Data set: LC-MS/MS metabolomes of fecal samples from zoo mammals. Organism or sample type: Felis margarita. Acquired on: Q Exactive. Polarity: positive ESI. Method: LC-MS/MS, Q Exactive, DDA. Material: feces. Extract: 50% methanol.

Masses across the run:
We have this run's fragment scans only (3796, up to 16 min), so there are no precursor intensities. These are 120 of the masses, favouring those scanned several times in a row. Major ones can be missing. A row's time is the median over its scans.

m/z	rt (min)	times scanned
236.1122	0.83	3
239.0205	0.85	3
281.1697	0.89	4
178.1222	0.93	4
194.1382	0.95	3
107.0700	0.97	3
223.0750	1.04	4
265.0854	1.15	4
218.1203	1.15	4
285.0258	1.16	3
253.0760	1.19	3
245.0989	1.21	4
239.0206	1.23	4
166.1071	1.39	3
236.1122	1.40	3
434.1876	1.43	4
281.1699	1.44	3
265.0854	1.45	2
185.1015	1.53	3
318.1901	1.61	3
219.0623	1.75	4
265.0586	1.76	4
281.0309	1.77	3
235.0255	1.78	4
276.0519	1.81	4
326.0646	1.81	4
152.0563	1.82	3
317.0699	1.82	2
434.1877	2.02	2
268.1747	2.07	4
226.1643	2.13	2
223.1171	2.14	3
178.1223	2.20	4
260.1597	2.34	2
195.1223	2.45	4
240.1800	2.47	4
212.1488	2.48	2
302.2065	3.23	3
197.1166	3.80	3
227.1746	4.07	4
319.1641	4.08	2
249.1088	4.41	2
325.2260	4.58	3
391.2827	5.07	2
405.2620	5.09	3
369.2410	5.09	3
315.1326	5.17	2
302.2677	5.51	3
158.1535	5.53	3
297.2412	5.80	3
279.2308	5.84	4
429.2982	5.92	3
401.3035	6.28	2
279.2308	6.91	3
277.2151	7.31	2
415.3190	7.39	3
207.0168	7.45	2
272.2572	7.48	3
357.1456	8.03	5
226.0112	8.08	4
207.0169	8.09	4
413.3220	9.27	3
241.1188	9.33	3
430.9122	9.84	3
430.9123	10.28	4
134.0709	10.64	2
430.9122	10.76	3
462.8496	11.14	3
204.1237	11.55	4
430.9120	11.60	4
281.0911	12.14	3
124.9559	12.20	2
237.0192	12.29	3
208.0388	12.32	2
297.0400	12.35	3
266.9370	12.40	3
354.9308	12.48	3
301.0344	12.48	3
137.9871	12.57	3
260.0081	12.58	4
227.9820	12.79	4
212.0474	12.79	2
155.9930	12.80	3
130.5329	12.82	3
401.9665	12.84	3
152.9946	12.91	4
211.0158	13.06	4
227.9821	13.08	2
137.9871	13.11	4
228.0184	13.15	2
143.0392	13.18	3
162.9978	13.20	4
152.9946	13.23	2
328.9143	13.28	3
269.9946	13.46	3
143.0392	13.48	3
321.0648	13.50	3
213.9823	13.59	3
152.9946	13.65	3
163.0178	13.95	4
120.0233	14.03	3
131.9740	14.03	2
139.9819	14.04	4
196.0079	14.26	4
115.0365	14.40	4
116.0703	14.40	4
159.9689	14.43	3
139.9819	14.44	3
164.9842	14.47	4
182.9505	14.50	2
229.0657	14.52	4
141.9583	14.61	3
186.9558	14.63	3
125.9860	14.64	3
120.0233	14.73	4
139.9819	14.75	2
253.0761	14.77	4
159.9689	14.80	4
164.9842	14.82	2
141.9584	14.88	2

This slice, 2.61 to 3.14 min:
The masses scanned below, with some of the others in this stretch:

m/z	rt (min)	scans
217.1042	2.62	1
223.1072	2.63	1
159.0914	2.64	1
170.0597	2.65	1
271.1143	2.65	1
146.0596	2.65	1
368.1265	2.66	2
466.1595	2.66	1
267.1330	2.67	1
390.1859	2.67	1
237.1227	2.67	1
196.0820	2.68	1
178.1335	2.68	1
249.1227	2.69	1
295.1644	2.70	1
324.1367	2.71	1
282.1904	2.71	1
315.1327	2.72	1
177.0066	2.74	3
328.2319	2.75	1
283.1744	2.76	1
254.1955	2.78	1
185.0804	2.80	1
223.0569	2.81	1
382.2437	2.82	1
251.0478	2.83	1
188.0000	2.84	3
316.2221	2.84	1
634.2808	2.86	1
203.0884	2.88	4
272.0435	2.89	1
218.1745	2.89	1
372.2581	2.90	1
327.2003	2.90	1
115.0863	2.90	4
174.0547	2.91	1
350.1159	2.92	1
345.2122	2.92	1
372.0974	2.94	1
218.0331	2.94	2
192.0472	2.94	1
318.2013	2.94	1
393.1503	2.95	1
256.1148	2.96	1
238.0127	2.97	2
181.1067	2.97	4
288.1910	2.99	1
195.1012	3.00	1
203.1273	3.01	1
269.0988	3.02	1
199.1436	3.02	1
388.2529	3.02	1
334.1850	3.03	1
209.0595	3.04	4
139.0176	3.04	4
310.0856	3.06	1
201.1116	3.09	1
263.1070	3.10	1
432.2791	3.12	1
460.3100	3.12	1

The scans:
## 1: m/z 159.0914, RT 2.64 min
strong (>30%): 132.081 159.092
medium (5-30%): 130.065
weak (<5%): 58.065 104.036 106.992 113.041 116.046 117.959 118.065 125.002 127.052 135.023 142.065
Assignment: Ion formula probably C10H11N2+.
Fragment ions: 104.036: C6H4N2+• | 118.065: C8H8N+ loss of C2H3N | 130.065: C9H8N+ loss of CH3N | 132.081: C9H10N+ loss of HCN | 142.065: C10H8N+ loss of NH3 | 159.092: precursor

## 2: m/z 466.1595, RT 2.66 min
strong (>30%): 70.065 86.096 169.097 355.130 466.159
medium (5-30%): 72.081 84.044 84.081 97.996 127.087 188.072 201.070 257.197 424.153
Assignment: Ranked ion formulas (unconfirmed): C24H24N3O7+, score 0.77. The first would be C24H23N3O7 as [M+H]+. Under C24H24N3O7+: assigned product ions: 355.130 C19H19N2O5+, 201.070 C16H9+, 169.097 C8H13N2O2+, 127.087 C6H11N2O+, 86.096 C5H12N+, 84.081 C5H10N+, 84.044 C4H6NO+, 72.081 C4H10N+, 70.065 C4H8N+.

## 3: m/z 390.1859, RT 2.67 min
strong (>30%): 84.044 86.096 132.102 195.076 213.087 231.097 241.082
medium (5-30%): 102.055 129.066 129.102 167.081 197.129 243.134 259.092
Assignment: Tentatively Glu-Glu-Leu, CC(C)CC(NC(=O)C(CCC(=O)O)NC(=O)C(N)CCC(=O)O)C(=O)O or a related isomer (C16H27N3O8, [M+H]+). Likely class: Polypeptides.
Possible structures for C16H27N3O8 [M+H]+ (probability): 34% Glu-Glu-Leu, CC(C)CC(NC(=O)C(CCC(=O)O)NC(=O)C(N)CCC(=O)O)C(=O)O | 10% Glu-Glu-Ile, CCC(C)C(NC(=O)C(CCC(=O)O)NC(=O)C(N)CCC(=O)O)C(=O)O | 56% other
Fragment ions: 84.044: C4H6NO+ | 86.096: C5H12N+ | 102.055: C4H8NO2+ | 129.066: C5H9N2O2+ | 129.102: C6H13N2O+ | 132.102: C6H14NO2+ | 167.081: C8H11N2O2+ | 195.076: C9H11N2O3+ | 197.129: C10H17N2O2+ | 213.087: C9H13N2O4+ | 231.097: C9H15N2O5+ | 241.082: C10H13N2O5+ | 243.134: C11H19N2O4+ | 259.092: C10H15N2O6+

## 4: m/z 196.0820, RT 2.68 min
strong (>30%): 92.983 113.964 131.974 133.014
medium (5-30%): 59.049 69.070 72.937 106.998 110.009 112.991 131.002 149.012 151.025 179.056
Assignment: Precursor loses NH3 to 179.056. Fragments with one fitting formula: 59.049 C3H7O+.

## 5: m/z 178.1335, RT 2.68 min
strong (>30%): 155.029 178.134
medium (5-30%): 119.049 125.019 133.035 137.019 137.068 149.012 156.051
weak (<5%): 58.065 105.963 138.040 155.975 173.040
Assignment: Ion formula probably C10H16N3+. The call may need more than this one scan.

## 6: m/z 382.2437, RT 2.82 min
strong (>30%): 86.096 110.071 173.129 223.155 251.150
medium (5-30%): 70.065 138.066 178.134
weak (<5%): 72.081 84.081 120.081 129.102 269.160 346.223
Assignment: Tentatively CCC(C)C(NC(=O)C(Cc1cnc[nH]1)NC(=O)C(N)CC(C)C)C(=O)O or a related isomer (C18H31N5O4, [M+H]+). Likely class: Polypeptides.
Fragment ions: 70.065: C4H8N+ | 72.081: C4H10N+ | 86.096: C5H12N+ | 110.071: C5H8N3+ | 138.066: C6H8N3O+ | 173.129: C8H17N2O2+ | 178.134: C10H16N3+ | 223.155: C11H19N4O+ | 251.150: C12H19N4O2+ | 269.160: C12H21N4O3+

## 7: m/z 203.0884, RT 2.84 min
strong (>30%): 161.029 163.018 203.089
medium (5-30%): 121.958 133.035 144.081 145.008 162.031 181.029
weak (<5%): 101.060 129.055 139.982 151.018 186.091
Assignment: Ion formula probably C7H16NaO5+. This ion alone may not settle the call. Some main peaks are unassigned, so the spectrum may be mixed.

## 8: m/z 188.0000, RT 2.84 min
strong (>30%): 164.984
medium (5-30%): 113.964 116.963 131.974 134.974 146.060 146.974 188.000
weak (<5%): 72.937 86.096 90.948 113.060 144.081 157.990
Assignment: Reads as inorganic or metal-containing ion.

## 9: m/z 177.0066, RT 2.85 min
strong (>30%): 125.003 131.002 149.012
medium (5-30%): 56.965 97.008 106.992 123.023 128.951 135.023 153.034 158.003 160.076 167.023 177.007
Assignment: Likely calcium adduct ion: CaC5H8NO2Na+.

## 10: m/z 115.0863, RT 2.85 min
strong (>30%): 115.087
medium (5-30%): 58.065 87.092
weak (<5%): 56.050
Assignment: Tentatively 1,3-Dimethyl-2-imidazolidinone, CN1CCN(C)C1=O (C5H10N2O, [M+H]+).
Possible structures for C5H10N2O [M+H]+ (probability): 68% 1,3-Dimethyl-2-imidazolidinone, CN1CCN(C)C1=O | 7% 1-methylpiperazin-2-one, CN1CCNCC1=O | 25% other
Fragment ions: 56.050: C3H6N+ loss of C2H5NO | 58.065: C3H8N+ loss of C2H3NO | 87.092: C4H11N2+ loss of CO | 115.087: precursor

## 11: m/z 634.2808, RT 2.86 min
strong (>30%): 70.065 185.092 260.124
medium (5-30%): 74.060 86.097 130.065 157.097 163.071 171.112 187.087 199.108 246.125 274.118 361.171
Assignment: Fragments with one fitting formula: 157.097 C7H13N2O2+, 130.065 C9H8N+, 86.097 C5H12N+, 74.060 C3H8NO+, 70.065 C4H8N+. Often a marker: 70.065 (proline immonium); isomers are possible.

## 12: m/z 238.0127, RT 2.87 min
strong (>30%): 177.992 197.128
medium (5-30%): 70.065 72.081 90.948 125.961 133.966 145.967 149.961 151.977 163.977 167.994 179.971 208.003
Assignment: Likely iron adduct ion: FeC6H14O6+.

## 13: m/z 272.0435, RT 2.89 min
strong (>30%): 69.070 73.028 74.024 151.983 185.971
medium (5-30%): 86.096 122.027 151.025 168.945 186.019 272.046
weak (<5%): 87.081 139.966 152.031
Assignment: Fragments with one fitting formula: 86.096 C5H12N+, 74.024 C2H4NO2+, 73.028 C3H5O2+, 69.070 C5H9+.

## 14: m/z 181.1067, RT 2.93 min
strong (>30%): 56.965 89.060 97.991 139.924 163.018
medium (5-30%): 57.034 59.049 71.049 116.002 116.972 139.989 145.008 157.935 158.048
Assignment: Likely formula C7H16O5 ([M+H]+, ion C7H17O5+). Some main peaks are unassigned, so the spectrum may be mixed.

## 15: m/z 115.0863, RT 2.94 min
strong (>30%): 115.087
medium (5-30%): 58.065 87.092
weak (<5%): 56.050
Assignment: Tentatively 1,3-Dimethyl-2-imidazolidinone, CN1CCN(C)C1=O (C5H10N2O, [M+H]+).
Possible structures for C5H10N2O [M+H]+ (probability): 68% 1,3-Dimethyl-2-imidazolidinone, CN1CCN(C)C1=O | 7% 1-methylpiperazin-2-one, CN1CCNCC1=O | 25% other
Fragment ions: 56.050: C3H6N+ loss of C2H5NO | 58.065: C3H8N+ loss of C2H3NO | 87.092: C4H11N2+ loss of CO | 115.087: precursor

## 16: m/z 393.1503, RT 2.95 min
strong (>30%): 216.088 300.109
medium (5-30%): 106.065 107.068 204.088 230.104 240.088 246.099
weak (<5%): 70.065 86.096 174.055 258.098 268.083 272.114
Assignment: Tentatively COC(=O)NC(C(=O)OC)C(O)Cc1c(C)nc2n(C)c3nc[nH]c3c(=O)n12 (C16H20N6O6, [M+H]+). Likely class: Carboxylic acids and derivatives.
Possible structures for C16H20N6O6 [M+H]+ (probability): 65% COC(=O)NC(C(=O)OC)C(O)Cc1c(C)nc2n(C)c3nc[nH]c3c(=O)n12 | 3% COC(=O)NC(CC(O)c1c(C)nc2n(C)c3nc[nH]c3c(=O)n12)C(=O)OC (in silico) | 32% other
Fragment ions: 70.065: C4H8N+ | 86.096: C5H12N+ | 106.065: C7H8N+ | 204.088: C9H10N5O+ | 216.088: C10H10N5O+ | 230.104: C11H12N5O+ | 240.088: C12H10N5O+ | 246.099: C11H12N5O2+ | 258.098: C12H12N5O2+ | 268.083: C13H10N5O2+ | 272.114: C13H14N5O2+ | 300.109: C14H14N5O3+ loss of C2H7NO3

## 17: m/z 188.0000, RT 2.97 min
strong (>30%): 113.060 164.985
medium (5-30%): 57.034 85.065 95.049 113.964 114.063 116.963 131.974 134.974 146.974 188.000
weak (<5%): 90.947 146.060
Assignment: Likely iron adduct ion: FeC5H10NO3+.

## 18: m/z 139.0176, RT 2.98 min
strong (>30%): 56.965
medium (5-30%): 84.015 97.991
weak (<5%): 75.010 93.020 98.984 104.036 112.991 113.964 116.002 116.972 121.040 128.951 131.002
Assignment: Likely calcium adduct ion: CaC4H7N2O+.

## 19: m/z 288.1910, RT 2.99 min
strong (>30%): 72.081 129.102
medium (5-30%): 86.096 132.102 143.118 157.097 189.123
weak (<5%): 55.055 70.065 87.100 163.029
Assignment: Likely formula C13H25N3O4 ([M+H]+, ion C13H26N3O4+). Likely class: Carboxylic acids and derivatives.
Possible structures for C13H25N3O4 [M+H]+ (probability): 32% Gly-Val-Leu, CC(C)CC(NC(=O)C(NC(=O)CN)C(C)C)C(=O)O | 7% Gly-Val-Ile, CCC(C)C(NC(=O)C(NC(=O)CN)C(C)C)C(=O)O | 61% other
Fragment ions: 55.055: C4H7+ | 72.081: C4H10N+ | 86.096: C5H12N+ | 129.102: C6H13N2O+ | 132.102: C6H14NO2+ | 143.118: C7H15N2O+ | 157.097: C7H13N2O2+ | 189.123: C8H17N2O3+ loss of C5H9NO

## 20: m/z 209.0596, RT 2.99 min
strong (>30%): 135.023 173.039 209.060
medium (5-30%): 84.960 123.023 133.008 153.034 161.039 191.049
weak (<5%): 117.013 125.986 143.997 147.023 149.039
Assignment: Ranked ion formulas (unconfirmed): C14H9O2+, score 0.78. Precursor loses H2O to 191.049, 2 H2O to 173.039.

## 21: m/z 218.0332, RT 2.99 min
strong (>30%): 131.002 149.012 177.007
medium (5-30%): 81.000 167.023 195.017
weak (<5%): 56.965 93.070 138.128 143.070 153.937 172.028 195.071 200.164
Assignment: Reads as metal adduct ion.

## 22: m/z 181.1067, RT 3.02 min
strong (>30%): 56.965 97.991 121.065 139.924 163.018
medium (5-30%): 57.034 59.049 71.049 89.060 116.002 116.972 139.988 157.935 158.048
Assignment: Likely formula C7H16O5 ([M+H]+, ion C7H17O5+). Some main peaks are unassigned, so the spectrum may be mixed.

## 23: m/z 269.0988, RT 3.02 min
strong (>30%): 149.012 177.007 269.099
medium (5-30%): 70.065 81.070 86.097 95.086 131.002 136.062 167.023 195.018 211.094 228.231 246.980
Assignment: Fragments with one fitting formula: 136.062 C5H6N5+, 95.086 C7H11+, 81.070 C6H9+. Often a marker: 136.062 (protonated adenine); isomers are possible.

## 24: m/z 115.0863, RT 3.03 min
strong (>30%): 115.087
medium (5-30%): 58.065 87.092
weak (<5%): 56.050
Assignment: Tentatively 1,3-Dimethyl-2-imidazolidinone, CN1CCN(C)C1=O (C5H10N2O, [M+H]+).
Possible structures for C5H10N2O [M+H]+ (probability): 68% 1,3-Dimethyl-2-imidazolidinone, CN1CCN(C)C1=O | 7% 1-methylpiperazin-2-one, CN1CCNCC1=O | 25% other
Fragment ions: 56.050: C3H6N+ loss of C2H5NO | 58.065: C3H8N+ loss of C2H3NO | 87.092: C4H11N2+ loss of CO | 115.087: precursor

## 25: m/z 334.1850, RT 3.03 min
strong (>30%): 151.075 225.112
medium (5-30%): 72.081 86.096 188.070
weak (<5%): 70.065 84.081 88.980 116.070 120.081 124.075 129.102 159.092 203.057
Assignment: Ion formula probably C15H28NO7+. This scan alone may not settle the call.
Fragment ions: 72.081: C4H10N+ | 86.096: C5H12N+ | 151.075: C9H11O2+ | 225.112: C12H17O4+

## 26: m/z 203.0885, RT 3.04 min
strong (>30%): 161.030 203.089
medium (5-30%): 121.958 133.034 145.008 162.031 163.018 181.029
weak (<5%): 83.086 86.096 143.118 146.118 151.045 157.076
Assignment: No confident match or formula.

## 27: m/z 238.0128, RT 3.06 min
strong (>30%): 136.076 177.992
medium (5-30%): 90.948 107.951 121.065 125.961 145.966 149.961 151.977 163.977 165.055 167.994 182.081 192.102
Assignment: Reads as inorganic or metal-containing ion. This scan alone may not settle the call.

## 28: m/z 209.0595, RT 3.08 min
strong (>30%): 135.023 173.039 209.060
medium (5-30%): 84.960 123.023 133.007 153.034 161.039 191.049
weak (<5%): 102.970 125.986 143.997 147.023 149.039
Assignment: Likely calcium adduct ion: CaC8H13N2O2+. This scan alone may not settle the call.

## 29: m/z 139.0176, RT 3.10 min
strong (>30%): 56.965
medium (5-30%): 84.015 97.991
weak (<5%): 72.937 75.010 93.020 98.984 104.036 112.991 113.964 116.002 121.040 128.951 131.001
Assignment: Likely calcium adduct ion: CaC4H7N2O+.

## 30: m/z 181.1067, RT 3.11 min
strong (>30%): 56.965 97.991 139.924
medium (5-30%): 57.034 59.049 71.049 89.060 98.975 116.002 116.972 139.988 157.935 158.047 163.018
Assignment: Likely formula C7H16O5 ([M+H]+, ion C7H17O5+). Some main peaks are unassigned, so the spectrum may be mixed.

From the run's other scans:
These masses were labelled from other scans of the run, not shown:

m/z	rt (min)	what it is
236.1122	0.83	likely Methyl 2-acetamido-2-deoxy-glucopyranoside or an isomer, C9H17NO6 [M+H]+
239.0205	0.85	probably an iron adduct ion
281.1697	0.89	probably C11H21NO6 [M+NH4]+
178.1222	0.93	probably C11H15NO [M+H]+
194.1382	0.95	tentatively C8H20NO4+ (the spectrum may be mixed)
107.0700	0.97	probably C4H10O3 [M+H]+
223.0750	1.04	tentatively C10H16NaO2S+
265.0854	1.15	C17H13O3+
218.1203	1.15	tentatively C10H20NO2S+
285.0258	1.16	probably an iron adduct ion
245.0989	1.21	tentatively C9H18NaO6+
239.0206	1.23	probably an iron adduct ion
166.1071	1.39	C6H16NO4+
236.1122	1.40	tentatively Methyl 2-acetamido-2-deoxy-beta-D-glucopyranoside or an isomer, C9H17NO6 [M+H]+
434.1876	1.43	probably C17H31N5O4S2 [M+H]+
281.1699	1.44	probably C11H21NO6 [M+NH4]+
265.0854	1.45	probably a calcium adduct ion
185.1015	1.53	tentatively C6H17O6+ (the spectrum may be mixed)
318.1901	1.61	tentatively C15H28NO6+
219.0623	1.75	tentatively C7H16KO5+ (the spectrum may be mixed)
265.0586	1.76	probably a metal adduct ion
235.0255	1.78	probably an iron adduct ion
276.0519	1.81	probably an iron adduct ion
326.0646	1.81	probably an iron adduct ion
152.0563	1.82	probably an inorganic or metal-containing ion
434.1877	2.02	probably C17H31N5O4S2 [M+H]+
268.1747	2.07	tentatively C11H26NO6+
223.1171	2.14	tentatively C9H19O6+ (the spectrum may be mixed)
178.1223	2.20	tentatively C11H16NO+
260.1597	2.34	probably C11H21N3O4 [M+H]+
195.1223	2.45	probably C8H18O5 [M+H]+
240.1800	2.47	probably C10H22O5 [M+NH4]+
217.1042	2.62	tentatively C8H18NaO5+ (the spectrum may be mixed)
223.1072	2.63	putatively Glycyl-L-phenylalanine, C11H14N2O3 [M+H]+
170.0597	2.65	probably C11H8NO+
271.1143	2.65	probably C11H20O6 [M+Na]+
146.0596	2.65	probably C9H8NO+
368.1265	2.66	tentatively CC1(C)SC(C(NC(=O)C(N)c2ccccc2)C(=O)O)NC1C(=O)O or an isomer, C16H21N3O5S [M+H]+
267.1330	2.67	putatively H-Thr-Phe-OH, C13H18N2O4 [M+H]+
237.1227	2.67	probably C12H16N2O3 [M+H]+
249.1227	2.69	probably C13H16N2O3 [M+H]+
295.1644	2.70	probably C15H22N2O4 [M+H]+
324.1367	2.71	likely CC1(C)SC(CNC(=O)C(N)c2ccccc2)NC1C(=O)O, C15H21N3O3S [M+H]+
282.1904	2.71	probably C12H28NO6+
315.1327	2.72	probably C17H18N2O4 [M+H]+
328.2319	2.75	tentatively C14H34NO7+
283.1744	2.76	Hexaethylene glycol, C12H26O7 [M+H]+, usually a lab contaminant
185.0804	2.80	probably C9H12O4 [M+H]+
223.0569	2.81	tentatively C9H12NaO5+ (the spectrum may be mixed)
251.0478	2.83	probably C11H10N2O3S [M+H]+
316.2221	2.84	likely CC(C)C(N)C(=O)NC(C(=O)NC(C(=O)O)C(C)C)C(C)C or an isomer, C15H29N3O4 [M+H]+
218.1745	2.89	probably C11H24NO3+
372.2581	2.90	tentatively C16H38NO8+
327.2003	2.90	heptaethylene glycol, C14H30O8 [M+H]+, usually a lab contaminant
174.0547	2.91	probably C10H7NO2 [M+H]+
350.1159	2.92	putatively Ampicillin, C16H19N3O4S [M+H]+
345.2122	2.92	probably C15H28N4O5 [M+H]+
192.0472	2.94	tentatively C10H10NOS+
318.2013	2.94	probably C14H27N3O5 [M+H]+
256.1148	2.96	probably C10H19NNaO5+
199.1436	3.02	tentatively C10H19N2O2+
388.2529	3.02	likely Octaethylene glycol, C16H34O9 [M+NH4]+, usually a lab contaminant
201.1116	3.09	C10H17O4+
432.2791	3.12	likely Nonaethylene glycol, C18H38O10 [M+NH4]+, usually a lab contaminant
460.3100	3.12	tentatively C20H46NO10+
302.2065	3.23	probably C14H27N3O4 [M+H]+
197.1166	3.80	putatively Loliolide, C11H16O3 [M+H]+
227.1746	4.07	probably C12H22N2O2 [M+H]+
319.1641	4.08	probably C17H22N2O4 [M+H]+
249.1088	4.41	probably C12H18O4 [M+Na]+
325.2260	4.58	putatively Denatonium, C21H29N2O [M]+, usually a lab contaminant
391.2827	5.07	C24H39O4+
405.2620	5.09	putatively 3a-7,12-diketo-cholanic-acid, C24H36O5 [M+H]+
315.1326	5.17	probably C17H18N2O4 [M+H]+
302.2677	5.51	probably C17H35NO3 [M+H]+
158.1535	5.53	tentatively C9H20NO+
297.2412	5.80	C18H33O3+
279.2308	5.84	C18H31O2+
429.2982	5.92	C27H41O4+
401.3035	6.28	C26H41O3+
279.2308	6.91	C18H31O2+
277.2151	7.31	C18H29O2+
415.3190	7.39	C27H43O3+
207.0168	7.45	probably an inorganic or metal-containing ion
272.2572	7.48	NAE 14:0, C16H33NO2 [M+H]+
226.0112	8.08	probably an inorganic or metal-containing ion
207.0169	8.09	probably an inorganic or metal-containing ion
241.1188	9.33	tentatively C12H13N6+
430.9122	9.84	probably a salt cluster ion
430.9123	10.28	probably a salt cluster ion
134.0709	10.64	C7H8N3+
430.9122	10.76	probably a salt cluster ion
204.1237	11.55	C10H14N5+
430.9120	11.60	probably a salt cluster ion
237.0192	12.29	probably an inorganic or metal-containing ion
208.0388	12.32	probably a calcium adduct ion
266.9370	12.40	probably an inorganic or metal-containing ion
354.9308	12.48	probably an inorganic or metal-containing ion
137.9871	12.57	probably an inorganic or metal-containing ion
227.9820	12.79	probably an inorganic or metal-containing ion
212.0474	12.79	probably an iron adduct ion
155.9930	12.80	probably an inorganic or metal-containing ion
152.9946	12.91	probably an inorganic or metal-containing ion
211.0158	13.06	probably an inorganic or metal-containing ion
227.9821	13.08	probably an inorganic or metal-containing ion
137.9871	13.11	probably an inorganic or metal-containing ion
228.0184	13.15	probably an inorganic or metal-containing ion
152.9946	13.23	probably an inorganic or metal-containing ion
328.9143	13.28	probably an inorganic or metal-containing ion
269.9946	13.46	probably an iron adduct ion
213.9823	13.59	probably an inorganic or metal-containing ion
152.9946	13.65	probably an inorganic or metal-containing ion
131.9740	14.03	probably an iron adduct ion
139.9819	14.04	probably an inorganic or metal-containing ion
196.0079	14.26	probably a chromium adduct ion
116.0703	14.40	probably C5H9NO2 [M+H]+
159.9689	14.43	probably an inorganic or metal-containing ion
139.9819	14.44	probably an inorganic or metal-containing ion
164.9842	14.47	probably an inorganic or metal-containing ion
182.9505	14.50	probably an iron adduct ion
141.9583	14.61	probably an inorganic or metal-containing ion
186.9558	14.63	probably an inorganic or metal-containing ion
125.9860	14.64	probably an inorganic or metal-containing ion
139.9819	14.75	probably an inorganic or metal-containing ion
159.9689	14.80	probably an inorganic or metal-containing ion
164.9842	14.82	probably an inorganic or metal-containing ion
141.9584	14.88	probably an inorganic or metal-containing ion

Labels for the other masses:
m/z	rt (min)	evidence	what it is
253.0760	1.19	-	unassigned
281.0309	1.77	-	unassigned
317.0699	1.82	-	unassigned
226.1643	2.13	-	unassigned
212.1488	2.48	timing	probably [M+NH4]+ of the molecule that gives 195.1223 (C8H18O5)
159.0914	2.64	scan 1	tentatively C10H11N2+
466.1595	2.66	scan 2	unassigned
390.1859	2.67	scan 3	tentatively Glu-Glu-Leu or an isomer, C16H27N3O8 [M+H]+
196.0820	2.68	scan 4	unassigned
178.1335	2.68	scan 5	tentatively C10H16N3+
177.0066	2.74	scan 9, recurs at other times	probably a calcium adduct ion (perhaps background, or a peak's tail)
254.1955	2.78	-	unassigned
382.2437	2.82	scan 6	tentatively CCC(C)C(NC(=O)C(Cc1cnc[nH]1)NC(=O)C(N)CC(C)C)C(=O)O or an isomer, C18H31N5O4 [M+H]+
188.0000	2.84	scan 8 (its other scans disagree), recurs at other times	probably an inorganic or metal-containing ion (perhaps background, or a peak's tail)
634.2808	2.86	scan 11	unassigned
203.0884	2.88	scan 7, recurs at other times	tentatively C7H16NaO5+ (the spectrum may be mixed) (perhaps background, or a peak's tail)
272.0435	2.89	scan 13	unassigned
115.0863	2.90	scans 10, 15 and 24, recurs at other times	tentatively 1,3-Dimethyl-2-imidazolidinone, C5H10N2O [M+H]+ (perhaps background, or a peak's tail)
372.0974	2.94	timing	probably [M+Na]+ of the molecule that gives 350.1159 (putatively Ampicillin)
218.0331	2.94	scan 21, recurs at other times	probably a metal adduct ion (perhaps background, or a peak's tail)
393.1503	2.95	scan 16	tentatively COC(=O)NC(C(=O)OC)C(O)Cc1c(C)nc2n(C)c3nc[nH]c3c(=O)n12, C16H20N6O6 [M+H]+
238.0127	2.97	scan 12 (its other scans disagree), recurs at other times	probably an iron adduct ion (perhaps background, or a peak's tail)
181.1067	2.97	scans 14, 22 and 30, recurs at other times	probably C7H16O5 [M+H]+ (the spectrum may be mixed) (perhaps background, or a peak's tail)
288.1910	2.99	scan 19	probably C13H25N3O4 [M+H]+
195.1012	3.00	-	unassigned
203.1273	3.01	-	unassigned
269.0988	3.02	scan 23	unassigned
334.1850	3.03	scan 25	tentatively C15H28NO7+
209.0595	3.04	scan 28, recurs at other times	probably a calcium adduct ion (perhaps background, or a peak's tail)
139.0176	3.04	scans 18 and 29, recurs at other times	probably a calcium adduct ion (perhaps background, or a peak's tail)
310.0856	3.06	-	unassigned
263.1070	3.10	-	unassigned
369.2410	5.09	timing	probably [M+H-2H2O]+ of the molecule that gives 405.2620 (putatively 3a-7,12-diketo-cholanic-acid)
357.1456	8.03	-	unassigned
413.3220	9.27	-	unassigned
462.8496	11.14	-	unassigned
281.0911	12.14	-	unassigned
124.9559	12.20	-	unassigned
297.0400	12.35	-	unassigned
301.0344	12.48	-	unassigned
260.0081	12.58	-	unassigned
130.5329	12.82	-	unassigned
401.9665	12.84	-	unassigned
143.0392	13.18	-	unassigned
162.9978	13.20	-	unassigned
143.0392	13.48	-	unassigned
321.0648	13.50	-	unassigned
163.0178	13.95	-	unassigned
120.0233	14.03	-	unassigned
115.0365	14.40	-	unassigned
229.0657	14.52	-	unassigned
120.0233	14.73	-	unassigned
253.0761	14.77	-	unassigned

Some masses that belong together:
- At 2.45 min, 2 masses probably come from one molecule, C8H18O5: 195.1223 [M+H]+ and 212.1488 [M+NH4]+.
- At 2.92 min, 2 masses probably come from one molecule, putatively Ampicillin (C16H19N3O4S): 350.1159 [M+H]+ and 372.0974 [M+Na]+.
- At 5.09 min, 2 masses probably come from one molecule, putatively 3a-7,12-diketo-cholanic-acid (C24H36O5): 405.2620 [M+H]+ and 369.2410 [M+H-2H2O]+.